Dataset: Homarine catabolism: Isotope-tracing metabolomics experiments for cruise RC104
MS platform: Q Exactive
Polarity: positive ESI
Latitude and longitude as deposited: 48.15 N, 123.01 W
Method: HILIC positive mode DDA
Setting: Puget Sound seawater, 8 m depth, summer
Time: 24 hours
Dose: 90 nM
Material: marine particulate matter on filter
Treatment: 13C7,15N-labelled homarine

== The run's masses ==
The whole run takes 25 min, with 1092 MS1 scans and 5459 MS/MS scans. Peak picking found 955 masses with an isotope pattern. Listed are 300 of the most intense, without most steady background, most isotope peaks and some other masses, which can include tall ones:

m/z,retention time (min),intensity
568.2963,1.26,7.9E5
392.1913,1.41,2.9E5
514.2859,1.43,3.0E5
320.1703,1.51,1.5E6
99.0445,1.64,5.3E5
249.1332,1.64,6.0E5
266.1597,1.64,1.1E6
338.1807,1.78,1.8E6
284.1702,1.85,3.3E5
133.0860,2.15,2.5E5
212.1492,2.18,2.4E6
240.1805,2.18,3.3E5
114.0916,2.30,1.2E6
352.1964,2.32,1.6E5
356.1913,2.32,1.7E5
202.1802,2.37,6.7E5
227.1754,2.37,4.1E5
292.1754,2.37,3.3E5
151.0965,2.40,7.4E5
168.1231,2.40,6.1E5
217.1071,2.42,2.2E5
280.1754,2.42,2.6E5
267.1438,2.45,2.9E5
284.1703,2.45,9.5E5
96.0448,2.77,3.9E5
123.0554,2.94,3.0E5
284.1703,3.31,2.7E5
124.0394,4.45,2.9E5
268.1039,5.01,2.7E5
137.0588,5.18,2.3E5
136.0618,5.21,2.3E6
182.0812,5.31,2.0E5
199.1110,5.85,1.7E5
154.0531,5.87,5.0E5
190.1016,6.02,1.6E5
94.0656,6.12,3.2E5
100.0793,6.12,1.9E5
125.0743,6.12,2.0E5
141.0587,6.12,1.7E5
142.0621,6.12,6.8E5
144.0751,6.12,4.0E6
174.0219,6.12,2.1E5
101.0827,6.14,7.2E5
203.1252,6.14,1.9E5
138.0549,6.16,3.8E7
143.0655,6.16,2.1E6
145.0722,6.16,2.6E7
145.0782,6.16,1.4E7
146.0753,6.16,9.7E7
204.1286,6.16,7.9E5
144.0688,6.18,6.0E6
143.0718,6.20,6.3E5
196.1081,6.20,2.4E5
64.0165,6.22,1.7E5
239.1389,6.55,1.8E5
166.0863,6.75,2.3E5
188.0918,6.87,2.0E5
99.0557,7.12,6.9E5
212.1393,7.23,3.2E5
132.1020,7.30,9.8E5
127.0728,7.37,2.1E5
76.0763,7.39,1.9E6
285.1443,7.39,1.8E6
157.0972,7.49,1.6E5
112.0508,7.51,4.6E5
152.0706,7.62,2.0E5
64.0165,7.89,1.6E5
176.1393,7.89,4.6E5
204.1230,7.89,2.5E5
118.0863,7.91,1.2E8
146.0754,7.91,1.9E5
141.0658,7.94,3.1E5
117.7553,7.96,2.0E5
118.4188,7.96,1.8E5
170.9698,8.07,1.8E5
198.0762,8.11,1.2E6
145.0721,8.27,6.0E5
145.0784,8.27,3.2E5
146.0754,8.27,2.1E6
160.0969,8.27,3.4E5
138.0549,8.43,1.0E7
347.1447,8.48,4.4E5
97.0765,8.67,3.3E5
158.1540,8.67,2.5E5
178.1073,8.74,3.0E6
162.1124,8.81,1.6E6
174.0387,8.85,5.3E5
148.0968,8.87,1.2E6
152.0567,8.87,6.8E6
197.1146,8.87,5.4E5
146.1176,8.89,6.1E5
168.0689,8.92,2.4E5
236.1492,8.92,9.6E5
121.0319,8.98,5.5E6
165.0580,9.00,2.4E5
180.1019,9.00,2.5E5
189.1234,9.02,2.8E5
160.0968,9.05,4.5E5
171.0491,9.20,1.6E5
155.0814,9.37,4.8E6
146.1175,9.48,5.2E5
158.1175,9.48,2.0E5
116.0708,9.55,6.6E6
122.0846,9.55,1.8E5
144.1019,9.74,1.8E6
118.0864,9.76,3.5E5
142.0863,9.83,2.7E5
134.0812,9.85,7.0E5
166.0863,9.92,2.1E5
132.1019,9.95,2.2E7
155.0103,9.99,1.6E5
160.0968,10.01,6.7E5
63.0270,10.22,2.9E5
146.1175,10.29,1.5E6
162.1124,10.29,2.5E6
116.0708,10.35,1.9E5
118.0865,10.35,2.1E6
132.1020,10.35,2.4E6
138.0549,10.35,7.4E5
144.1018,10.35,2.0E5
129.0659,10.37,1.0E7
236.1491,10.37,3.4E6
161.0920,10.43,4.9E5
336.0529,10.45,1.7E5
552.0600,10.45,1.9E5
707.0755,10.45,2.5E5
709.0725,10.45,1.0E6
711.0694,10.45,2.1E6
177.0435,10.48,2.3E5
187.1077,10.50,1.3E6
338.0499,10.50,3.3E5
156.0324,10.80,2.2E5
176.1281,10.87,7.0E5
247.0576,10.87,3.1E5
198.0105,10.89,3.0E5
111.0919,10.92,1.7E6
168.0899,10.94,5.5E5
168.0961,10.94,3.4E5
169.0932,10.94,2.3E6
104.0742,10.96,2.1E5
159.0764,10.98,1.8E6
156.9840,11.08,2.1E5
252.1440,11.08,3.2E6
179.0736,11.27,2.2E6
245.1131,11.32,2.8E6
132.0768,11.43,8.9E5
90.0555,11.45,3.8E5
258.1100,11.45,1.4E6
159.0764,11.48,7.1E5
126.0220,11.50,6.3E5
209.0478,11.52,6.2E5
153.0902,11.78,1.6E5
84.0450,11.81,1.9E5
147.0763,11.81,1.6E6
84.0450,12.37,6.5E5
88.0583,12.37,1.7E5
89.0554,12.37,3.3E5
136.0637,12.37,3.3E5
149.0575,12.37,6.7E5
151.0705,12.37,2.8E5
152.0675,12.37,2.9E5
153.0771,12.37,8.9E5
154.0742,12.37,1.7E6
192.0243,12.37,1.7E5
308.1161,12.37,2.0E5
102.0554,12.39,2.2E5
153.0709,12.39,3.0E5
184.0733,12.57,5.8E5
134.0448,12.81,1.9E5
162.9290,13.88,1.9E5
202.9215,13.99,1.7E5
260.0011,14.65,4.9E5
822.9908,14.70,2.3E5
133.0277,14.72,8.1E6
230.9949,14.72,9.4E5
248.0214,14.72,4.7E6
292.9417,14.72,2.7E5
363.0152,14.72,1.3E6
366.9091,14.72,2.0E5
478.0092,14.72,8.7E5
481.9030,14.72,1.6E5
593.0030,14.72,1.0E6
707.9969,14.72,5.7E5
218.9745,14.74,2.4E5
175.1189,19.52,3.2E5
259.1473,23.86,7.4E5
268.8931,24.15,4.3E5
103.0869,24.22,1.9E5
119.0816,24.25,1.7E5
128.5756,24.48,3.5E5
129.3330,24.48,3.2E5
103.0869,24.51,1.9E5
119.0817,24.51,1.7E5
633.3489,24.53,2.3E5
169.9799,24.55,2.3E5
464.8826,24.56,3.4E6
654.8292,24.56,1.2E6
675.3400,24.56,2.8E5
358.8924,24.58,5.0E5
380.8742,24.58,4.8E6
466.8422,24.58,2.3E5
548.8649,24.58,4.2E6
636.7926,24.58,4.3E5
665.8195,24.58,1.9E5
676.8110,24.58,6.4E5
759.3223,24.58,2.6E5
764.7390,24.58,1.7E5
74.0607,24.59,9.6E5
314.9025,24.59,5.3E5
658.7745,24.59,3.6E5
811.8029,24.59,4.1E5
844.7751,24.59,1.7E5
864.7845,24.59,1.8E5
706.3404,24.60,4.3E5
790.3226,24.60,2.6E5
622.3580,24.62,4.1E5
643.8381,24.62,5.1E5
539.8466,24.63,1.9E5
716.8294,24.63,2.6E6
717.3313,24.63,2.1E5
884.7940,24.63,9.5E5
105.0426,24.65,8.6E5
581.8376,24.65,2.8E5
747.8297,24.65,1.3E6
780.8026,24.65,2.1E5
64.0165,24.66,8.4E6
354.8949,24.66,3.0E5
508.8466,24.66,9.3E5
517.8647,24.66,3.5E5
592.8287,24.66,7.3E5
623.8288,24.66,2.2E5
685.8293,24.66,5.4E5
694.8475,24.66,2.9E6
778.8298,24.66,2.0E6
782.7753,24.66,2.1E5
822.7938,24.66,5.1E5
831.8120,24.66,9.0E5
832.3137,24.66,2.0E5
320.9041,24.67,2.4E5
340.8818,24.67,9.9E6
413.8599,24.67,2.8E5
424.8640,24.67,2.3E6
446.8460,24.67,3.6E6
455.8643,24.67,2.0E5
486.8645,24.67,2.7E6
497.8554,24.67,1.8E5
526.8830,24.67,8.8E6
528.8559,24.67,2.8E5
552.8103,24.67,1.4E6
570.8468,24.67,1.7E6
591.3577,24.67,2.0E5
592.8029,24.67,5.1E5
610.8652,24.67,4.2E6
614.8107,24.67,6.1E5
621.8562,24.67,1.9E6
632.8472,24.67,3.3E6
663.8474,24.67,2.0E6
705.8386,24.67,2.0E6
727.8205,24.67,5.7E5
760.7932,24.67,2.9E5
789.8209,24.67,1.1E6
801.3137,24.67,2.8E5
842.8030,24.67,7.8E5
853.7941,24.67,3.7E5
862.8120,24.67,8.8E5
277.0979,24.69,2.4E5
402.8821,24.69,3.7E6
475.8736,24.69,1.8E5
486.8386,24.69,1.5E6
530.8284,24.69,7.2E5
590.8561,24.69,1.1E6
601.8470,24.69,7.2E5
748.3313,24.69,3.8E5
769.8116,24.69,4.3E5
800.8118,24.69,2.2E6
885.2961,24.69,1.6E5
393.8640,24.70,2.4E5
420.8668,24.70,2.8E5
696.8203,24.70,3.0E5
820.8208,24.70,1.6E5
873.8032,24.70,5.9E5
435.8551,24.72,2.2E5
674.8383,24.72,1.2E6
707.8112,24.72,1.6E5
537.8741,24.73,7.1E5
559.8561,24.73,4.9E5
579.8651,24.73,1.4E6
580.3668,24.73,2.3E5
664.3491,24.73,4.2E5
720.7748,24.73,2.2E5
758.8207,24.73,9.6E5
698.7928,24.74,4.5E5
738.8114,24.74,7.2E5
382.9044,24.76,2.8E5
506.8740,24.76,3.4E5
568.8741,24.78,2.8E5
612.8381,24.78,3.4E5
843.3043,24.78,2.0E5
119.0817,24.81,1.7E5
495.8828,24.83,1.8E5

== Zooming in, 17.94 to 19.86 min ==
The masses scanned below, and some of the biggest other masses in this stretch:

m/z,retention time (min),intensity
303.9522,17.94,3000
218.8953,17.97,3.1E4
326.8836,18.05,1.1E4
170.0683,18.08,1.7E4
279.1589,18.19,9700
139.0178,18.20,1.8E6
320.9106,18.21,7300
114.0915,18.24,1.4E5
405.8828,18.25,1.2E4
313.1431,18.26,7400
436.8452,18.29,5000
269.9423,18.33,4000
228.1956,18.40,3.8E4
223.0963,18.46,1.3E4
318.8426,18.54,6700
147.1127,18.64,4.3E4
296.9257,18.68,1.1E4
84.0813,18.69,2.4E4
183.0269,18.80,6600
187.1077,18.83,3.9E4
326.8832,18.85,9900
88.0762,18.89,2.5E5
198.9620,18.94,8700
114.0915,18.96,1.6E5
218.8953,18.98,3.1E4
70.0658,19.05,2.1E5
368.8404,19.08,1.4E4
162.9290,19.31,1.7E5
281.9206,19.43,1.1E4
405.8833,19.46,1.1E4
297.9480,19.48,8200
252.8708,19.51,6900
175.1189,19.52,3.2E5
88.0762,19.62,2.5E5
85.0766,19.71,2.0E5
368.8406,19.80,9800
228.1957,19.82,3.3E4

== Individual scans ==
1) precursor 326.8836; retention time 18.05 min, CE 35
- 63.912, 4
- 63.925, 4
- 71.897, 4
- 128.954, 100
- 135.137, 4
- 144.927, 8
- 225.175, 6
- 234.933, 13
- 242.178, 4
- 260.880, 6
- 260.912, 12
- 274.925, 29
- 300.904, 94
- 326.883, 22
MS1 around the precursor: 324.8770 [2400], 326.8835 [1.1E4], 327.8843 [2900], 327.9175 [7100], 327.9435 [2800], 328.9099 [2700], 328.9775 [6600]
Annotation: Likely inorganic or metal-containing ion.

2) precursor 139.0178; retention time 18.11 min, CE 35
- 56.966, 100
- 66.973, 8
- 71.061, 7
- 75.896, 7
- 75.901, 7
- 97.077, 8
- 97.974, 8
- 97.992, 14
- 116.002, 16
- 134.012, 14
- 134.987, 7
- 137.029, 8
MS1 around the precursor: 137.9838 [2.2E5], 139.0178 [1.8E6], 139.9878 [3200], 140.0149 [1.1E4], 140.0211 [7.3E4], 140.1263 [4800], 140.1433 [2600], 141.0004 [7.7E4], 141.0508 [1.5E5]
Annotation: No annotation.

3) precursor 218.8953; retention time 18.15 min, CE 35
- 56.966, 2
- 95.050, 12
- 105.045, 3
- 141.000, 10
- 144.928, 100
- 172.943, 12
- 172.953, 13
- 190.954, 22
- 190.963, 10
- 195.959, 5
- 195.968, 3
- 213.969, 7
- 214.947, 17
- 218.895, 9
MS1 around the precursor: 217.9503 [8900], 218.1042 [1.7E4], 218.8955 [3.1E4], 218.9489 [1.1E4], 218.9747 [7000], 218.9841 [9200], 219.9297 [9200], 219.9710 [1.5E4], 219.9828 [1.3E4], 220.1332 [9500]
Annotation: Likely inorganic or metal-containing ion. The spectrum may be mixed.

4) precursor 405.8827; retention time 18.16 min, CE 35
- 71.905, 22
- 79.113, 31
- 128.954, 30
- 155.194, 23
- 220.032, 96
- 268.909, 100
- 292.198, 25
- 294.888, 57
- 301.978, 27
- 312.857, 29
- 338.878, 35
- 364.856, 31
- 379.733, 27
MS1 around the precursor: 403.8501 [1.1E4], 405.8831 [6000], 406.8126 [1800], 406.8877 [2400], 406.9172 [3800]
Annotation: Likely inorganic or metal-containing ion.

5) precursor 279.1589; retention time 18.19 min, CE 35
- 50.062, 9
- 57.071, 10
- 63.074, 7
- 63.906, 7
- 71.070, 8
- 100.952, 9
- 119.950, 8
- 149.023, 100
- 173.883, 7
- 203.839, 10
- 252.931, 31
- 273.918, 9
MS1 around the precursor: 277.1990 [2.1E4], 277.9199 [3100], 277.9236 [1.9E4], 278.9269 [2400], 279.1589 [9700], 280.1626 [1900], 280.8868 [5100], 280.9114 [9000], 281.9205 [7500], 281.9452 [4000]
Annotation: Ion C16H23O4+, likely [M+H]+ of C16H22O4; structure open. Class: Benzene and substituted derivatives.
Candidates for C16H22O4 [M+H]+, with the chance of each: Dibutyl phthalate, CCCCOC(=O)c1ccccc1C(=O)OCCCC: 29% | Octyl hydrogen phthalate, CCCCCCCCOC(=O)c1ccccc1C(=O)O: 12% | Diisobutyl phthalate, CC(C)COC(=O)c1ccccc1C(=O)OCC(C)C: 9% | 2-Methyl butyl propyl phthalate, CCCOC(=O)c1ccccc1C(=O)OCC(C)CC: 5% | other: 45%
Annotated peaks: 57.071 C4H9+ | 149.023 C8H5O3+

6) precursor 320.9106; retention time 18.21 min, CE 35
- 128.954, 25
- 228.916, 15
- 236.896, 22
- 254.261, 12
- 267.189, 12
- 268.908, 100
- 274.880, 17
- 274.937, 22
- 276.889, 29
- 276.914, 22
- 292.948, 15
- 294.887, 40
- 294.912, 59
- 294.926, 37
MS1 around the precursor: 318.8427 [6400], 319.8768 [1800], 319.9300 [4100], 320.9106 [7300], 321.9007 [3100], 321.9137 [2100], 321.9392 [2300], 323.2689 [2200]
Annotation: Likely inorganic or metal-containing ion.

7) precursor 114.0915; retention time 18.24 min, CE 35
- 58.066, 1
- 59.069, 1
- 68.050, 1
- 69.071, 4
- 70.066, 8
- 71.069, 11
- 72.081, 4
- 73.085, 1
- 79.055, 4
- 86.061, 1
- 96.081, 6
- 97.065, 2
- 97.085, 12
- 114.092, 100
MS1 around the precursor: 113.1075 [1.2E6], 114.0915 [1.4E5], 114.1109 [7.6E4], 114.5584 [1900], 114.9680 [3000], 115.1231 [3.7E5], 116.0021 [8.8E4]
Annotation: Ion C6H12NO+, likely [M+H]+ of C6H11NO; structure open.
Candidates, with the chance of each: Caprolactam, OC1=NCCCCC1 as [M+H]+: 11% | 3-iminohexan-2-one, CCCC(=N)C(C)=O as [M+H]+: 11% | Aminocaproic acid, NCCCCCC(=O)O as [M+H-H2O]+: 9% | Leucine, CC(C)CC(N)C(=O)O as [M+H-H2O]+: 3% | other: 66%
Annotated peaks: 58.066 C3H8N+ loss of C3H4O | 68.050 C4H6N+ loss of C2H6O | 69.071 C5H9+ loss of CH3NO | 70.066 C4H8N+ loss of C2H4O | 72.081 C4H10N+ loss of C2H2O | 79.055 C6H7+ loss of H2O + NH3 | 86.061 C4H8NO+ loss of C2H4 | 96.081 C6H10N+ loss of H2O | 97.065 C6H9O+ loss of NH3 | 114.092 C6H12NO+ precursor

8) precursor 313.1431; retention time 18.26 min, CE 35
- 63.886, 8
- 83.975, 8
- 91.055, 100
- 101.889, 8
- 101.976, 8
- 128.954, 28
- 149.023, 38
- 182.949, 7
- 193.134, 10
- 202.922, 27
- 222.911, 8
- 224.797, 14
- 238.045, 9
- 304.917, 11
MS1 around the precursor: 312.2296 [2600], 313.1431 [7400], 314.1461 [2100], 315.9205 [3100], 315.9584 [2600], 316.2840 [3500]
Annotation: [M+H]+ of C19H20O4; a weak lead is Benzyl butyl phthalate, CCCCOC(=O)c1ccccc1C(=O)OCc1ccccc1 or something close to it. Class: Benzene and substituted derivatives.
Candidates for C19H20O4 [M+H]+, with the chance of each: Benzyl butyl phthalate, CCCCOC(=O)c1ccccc1C(=O)OCc1ccccc1: 39% | other: 61%
Annotated peaks: 91.055 C7H7+ | 149.023 C8H5O3+

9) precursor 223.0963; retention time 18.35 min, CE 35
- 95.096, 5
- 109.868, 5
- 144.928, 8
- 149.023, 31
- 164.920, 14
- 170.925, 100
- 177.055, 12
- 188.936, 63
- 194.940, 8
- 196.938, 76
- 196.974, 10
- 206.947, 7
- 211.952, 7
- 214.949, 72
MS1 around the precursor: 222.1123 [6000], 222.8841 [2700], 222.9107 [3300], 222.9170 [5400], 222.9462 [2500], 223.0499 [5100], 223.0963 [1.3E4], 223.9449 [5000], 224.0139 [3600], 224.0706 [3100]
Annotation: Low-mass fragments fit 149.023 C8H5O3+. Often a marker: 149.023 (phthalate); isomers are possible. The spectrum may be mixed.

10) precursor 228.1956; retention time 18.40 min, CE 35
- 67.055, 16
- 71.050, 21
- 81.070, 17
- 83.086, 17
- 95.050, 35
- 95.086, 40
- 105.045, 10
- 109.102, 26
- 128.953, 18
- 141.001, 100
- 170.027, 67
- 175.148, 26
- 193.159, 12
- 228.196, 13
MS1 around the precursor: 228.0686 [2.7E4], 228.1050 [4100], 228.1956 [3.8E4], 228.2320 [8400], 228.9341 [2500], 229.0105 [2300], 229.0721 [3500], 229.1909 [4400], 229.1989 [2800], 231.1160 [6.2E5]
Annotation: The ion is C13H26NO2+. The spectrum may be mixed.
Annotated peaks: 67.055 C5H7+ | 71.050 C4H7O+ | 81.070 C6H9+ | 83.086 C6H11+ | 95.050 C6H7O+ | 95.086 C7H11+ | 109.102 C8H13+ | 175.148 C13H19+ loss of 2 H2O + NH3 | 193.159 C13H21O+ loss of H2O + NH3 | 228.196 C13H26NO2+ precursor

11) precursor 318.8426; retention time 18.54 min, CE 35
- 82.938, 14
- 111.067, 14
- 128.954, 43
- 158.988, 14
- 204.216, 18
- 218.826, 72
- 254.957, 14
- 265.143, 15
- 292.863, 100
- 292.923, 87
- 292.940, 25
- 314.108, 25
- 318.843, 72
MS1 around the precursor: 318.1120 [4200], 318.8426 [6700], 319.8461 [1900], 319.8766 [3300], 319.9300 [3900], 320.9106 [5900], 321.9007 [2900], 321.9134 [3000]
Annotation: Likely inorganic or metal-containing ion.

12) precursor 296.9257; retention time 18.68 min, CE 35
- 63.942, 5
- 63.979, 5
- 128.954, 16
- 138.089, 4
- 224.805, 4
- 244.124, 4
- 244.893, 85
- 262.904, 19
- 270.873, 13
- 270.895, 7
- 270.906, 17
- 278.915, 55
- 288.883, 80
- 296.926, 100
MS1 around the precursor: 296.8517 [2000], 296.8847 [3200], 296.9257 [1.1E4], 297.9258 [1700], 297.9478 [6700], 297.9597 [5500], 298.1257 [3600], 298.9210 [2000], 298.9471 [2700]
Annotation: Likely inorganic or metal-containing ion.

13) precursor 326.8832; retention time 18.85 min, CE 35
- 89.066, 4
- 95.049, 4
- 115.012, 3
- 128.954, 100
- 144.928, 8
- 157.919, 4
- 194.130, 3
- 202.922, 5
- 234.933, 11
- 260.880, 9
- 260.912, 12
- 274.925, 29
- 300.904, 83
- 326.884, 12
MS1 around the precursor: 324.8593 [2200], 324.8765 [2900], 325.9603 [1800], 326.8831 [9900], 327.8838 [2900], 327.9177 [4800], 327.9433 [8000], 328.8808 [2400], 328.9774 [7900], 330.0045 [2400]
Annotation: Likely inorganic or metal-containing ion.

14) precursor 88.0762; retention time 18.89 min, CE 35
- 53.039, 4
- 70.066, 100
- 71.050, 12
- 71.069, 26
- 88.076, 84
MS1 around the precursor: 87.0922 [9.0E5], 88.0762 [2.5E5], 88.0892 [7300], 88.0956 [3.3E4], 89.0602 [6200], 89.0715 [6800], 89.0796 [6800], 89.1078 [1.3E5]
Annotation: Ion C4H10NO+, likely [M+H]+ of C4H9NO; structure open.
Candidates for C4H9NO [M+H]+, with the chance of each: 3-aminobut-3-en-2-ol, C=C(N)C(C)O: 8% | 2-(methylideneamino)propan-1-ol, C=NC(C)CO: 3% | other: 89%
Annotated peaks: 70.066 C4H8N+ loss of H2O | 71.050 C4H7O+ loss of NH3 | 88.076 C4H10NO+ precursor

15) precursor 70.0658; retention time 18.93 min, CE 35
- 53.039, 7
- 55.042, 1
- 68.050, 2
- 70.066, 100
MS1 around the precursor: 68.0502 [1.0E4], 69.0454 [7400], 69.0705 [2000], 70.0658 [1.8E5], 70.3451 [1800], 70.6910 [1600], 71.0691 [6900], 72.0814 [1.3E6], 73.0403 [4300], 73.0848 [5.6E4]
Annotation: Ion formula probably C4H8N+.
Annotated peaks: 53.039 C4H5+ loss of NH3 | 70.066 C4H8N+ precursor

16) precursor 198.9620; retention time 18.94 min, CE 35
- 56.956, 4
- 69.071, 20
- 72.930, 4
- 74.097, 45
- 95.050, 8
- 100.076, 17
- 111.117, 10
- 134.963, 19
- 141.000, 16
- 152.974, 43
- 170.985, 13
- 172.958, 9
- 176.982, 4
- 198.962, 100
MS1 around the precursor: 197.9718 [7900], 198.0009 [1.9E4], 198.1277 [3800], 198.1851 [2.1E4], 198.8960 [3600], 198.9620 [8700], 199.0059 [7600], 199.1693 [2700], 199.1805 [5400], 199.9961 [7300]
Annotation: No annotation. The spectrum may be mixed.

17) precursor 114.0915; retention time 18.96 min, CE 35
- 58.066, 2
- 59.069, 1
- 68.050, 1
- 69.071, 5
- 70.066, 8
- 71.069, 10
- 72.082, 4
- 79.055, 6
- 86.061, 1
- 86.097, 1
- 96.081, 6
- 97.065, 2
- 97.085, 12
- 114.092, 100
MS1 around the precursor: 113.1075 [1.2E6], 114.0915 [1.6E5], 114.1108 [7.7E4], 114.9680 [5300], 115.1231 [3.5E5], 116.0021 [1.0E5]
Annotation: Ion C6H12NO+, likely [M+H]+ of C6H11NO; structure open.
Candidates, with the chance of each: Caprolactam, OC1=NCCCCC1 as [M+H]+: 11% | 3-iminohexan-2-one, CCCC(=N)C(C)=O as [M+H]+: 11% | Aminocaproic acid, NCCCCCC(=O)O as [M+H-H2O]+: 9% | Leucine, CC(C)CC(N)C(=O)O as [M+H-H2O]+: 3% | other: 66%
Annotated peaks: 58.066 C3H8N+ loss of C3H4O | 68.050 C4H6N+ loss of C2H6O | 69.071 C5H9+ loss of CH3NO | 70.066 C4H8N+ loss of C2H4O | 72.082 C4H10N+ loss of C2H2O | 79.055 C6H7+ loss of H2O + NH3 | 86.061 C4H8NO+ loss of C2H4 | 86.097 C5H12N+ loss of CO | 96.081 C6H10N+ loss of H2O | 97.065 C6H9O+ loss of NH3 | 114.092 C6H12NO+ precursor

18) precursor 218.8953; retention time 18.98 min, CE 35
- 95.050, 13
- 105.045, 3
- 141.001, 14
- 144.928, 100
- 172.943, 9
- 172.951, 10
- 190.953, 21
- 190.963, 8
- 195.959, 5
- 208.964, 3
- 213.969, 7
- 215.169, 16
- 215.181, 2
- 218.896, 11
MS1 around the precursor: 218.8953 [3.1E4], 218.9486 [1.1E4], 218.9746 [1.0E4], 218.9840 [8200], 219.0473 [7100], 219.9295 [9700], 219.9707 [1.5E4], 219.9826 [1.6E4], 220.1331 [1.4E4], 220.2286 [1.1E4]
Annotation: Likely inorganic or metal-containing ion. The spectrum may be mixed.

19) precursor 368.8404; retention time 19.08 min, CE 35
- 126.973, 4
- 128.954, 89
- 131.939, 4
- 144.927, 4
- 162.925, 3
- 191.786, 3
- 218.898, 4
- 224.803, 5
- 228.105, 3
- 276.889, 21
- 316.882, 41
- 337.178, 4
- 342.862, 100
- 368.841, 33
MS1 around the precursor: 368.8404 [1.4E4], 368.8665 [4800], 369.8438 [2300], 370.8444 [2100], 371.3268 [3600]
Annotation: Likely inorganic or metal-containing ion.

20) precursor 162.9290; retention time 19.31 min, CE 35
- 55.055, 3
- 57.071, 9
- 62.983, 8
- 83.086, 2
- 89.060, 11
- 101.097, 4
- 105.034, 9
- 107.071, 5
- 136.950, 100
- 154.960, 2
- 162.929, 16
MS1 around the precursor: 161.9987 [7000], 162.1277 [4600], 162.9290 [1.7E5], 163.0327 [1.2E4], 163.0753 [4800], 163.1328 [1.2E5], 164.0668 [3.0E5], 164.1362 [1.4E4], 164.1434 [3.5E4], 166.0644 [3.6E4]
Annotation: Not annotated.

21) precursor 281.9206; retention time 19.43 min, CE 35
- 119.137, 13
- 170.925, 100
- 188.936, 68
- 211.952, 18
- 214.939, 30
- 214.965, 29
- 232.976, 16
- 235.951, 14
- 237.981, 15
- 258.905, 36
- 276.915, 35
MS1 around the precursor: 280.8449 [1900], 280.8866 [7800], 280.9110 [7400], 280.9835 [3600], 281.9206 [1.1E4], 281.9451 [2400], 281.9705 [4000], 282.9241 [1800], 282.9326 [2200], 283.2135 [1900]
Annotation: Likely inorganic or metal-containing ion.

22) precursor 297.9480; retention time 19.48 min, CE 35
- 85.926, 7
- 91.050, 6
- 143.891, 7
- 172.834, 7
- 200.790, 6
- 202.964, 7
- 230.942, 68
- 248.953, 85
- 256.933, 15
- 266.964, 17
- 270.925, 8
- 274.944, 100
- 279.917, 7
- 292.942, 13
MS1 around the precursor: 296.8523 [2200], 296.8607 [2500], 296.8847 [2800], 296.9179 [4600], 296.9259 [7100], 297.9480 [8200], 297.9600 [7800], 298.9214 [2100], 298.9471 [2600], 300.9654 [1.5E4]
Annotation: Likely inorganic or metal-containing ion.

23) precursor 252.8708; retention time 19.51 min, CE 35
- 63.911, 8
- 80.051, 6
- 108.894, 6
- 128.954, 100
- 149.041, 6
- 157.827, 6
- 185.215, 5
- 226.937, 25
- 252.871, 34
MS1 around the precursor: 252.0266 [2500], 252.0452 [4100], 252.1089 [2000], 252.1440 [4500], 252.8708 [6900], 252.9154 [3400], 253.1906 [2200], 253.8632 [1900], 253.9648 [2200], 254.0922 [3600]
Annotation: Likely inorganic or metal-containing ion.

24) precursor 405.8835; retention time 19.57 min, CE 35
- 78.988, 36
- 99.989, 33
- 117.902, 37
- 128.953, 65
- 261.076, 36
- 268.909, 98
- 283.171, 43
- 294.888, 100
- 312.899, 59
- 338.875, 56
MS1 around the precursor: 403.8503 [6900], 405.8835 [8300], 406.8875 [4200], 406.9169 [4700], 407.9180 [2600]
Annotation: Likely inorganic or metal-containing ion.

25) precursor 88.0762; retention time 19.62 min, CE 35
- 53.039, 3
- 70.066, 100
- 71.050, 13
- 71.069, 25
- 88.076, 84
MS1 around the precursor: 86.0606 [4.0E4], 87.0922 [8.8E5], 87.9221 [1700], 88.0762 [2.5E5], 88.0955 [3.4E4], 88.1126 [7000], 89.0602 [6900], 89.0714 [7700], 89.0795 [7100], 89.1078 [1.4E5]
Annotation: Mass differences fit NH3 to 71.050, H2O to 70.066.

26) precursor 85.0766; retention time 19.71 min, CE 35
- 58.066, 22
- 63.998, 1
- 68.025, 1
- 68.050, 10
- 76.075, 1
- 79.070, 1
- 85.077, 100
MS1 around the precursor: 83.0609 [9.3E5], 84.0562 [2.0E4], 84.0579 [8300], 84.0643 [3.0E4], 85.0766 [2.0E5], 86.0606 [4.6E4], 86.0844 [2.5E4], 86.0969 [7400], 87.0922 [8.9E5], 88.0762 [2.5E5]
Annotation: Mass differences fit NH3 to 68.050, HCN to 58.066.

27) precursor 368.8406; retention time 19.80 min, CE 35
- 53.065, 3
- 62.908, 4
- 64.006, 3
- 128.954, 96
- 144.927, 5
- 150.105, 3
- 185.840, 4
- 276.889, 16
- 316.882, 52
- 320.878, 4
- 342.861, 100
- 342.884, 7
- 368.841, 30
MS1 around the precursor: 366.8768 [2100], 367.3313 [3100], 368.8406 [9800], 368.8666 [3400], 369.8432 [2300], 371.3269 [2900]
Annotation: Likely inorganic or metal-containing ion.

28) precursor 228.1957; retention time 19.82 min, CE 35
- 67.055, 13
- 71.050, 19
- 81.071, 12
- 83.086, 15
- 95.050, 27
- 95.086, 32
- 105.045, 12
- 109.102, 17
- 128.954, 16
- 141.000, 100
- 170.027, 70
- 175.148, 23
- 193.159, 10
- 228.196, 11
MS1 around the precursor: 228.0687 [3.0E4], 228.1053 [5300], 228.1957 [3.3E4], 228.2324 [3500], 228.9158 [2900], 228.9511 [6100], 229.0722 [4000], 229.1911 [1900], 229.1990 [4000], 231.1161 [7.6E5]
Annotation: The ion is C13H26NO2+. The spectrum may be mixed.

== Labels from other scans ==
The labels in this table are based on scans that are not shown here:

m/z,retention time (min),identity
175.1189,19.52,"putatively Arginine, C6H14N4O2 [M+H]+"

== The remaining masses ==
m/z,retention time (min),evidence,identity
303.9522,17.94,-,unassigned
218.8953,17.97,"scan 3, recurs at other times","probably an inorganic or metal-containing ion (perhaps background, or a peak's tail)"
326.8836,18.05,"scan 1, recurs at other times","probably an inorganic or metal-containing ion (perhaps background, or a peak's tail)"
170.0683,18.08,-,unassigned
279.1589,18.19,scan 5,probably C16H22O4 [M+H]+
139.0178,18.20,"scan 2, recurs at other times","unassigned (perhaps background, or a peak's tail)"
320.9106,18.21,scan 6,probably an inorganic or metal-containing ion
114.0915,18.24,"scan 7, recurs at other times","probably C6H11NO [M+H]+ (perhaps background, or a peak's tail)"
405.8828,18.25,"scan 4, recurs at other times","probably an inorganic or metal-containing ion (perhaps background, or a peak's tail)"
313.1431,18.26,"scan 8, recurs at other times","tentatively Benzyl butyl phthalate or an isomer, C19H20O4 [M+H]+, usually a lab contaminant (perhaps background, or a peak's tail)"
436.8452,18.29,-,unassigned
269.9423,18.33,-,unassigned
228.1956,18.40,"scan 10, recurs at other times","C13H26NO2+ (the spectrum may be mixed) (perhaps background, or a peak's tail)"
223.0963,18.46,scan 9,unassigned
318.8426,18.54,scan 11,probably an inorganic or metal-containing ion
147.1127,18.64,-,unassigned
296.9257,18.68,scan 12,probably an inorganic or metal-containing ion
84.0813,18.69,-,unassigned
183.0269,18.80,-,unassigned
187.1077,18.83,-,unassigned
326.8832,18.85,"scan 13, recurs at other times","probably an inorganic or metal-containing ion (perhaps background, or a peak's tail)"
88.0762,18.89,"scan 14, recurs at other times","probably C4H9NO [M+H]+ (perhaps background, or a peak's tail)"
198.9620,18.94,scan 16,unassigned
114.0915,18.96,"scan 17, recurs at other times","probably C6H11NO [M+H]+ (perhaps background, or a peak's tail)"
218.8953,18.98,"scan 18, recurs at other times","probably an inorganic or metal-containing ion (perhaps background, or a peak's tail)"
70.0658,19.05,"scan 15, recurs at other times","tentatively C4H8N+ (perhaps background, or a peak's tail)"
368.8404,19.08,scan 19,probably an inorganic or metal-containing ion
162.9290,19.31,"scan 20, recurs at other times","unassigned (perhaps background, or a peak's tail)"
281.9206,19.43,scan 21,probably an inorganic or metal-containing ion
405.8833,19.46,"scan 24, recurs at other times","probably an inorganic or metal-containing ion (perhaps background, or a peak's tail)"
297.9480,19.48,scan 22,probably an inorganic or metal-containing ion
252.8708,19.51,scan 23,probably an inorganic or metal-containing ion
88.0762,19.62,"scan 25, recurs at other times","unassigned (perhaps background, or a peak's tail)"
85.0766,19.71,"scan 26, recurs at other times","unassigned (perhaps background, or a peak's tail)"
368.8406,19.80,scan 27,probably an inorganic or metal-containing ion
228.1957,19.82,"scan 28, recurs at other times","probably C13H26NO2+ (the spectrum may be mixed) (perhaps background, or a peak's tail)"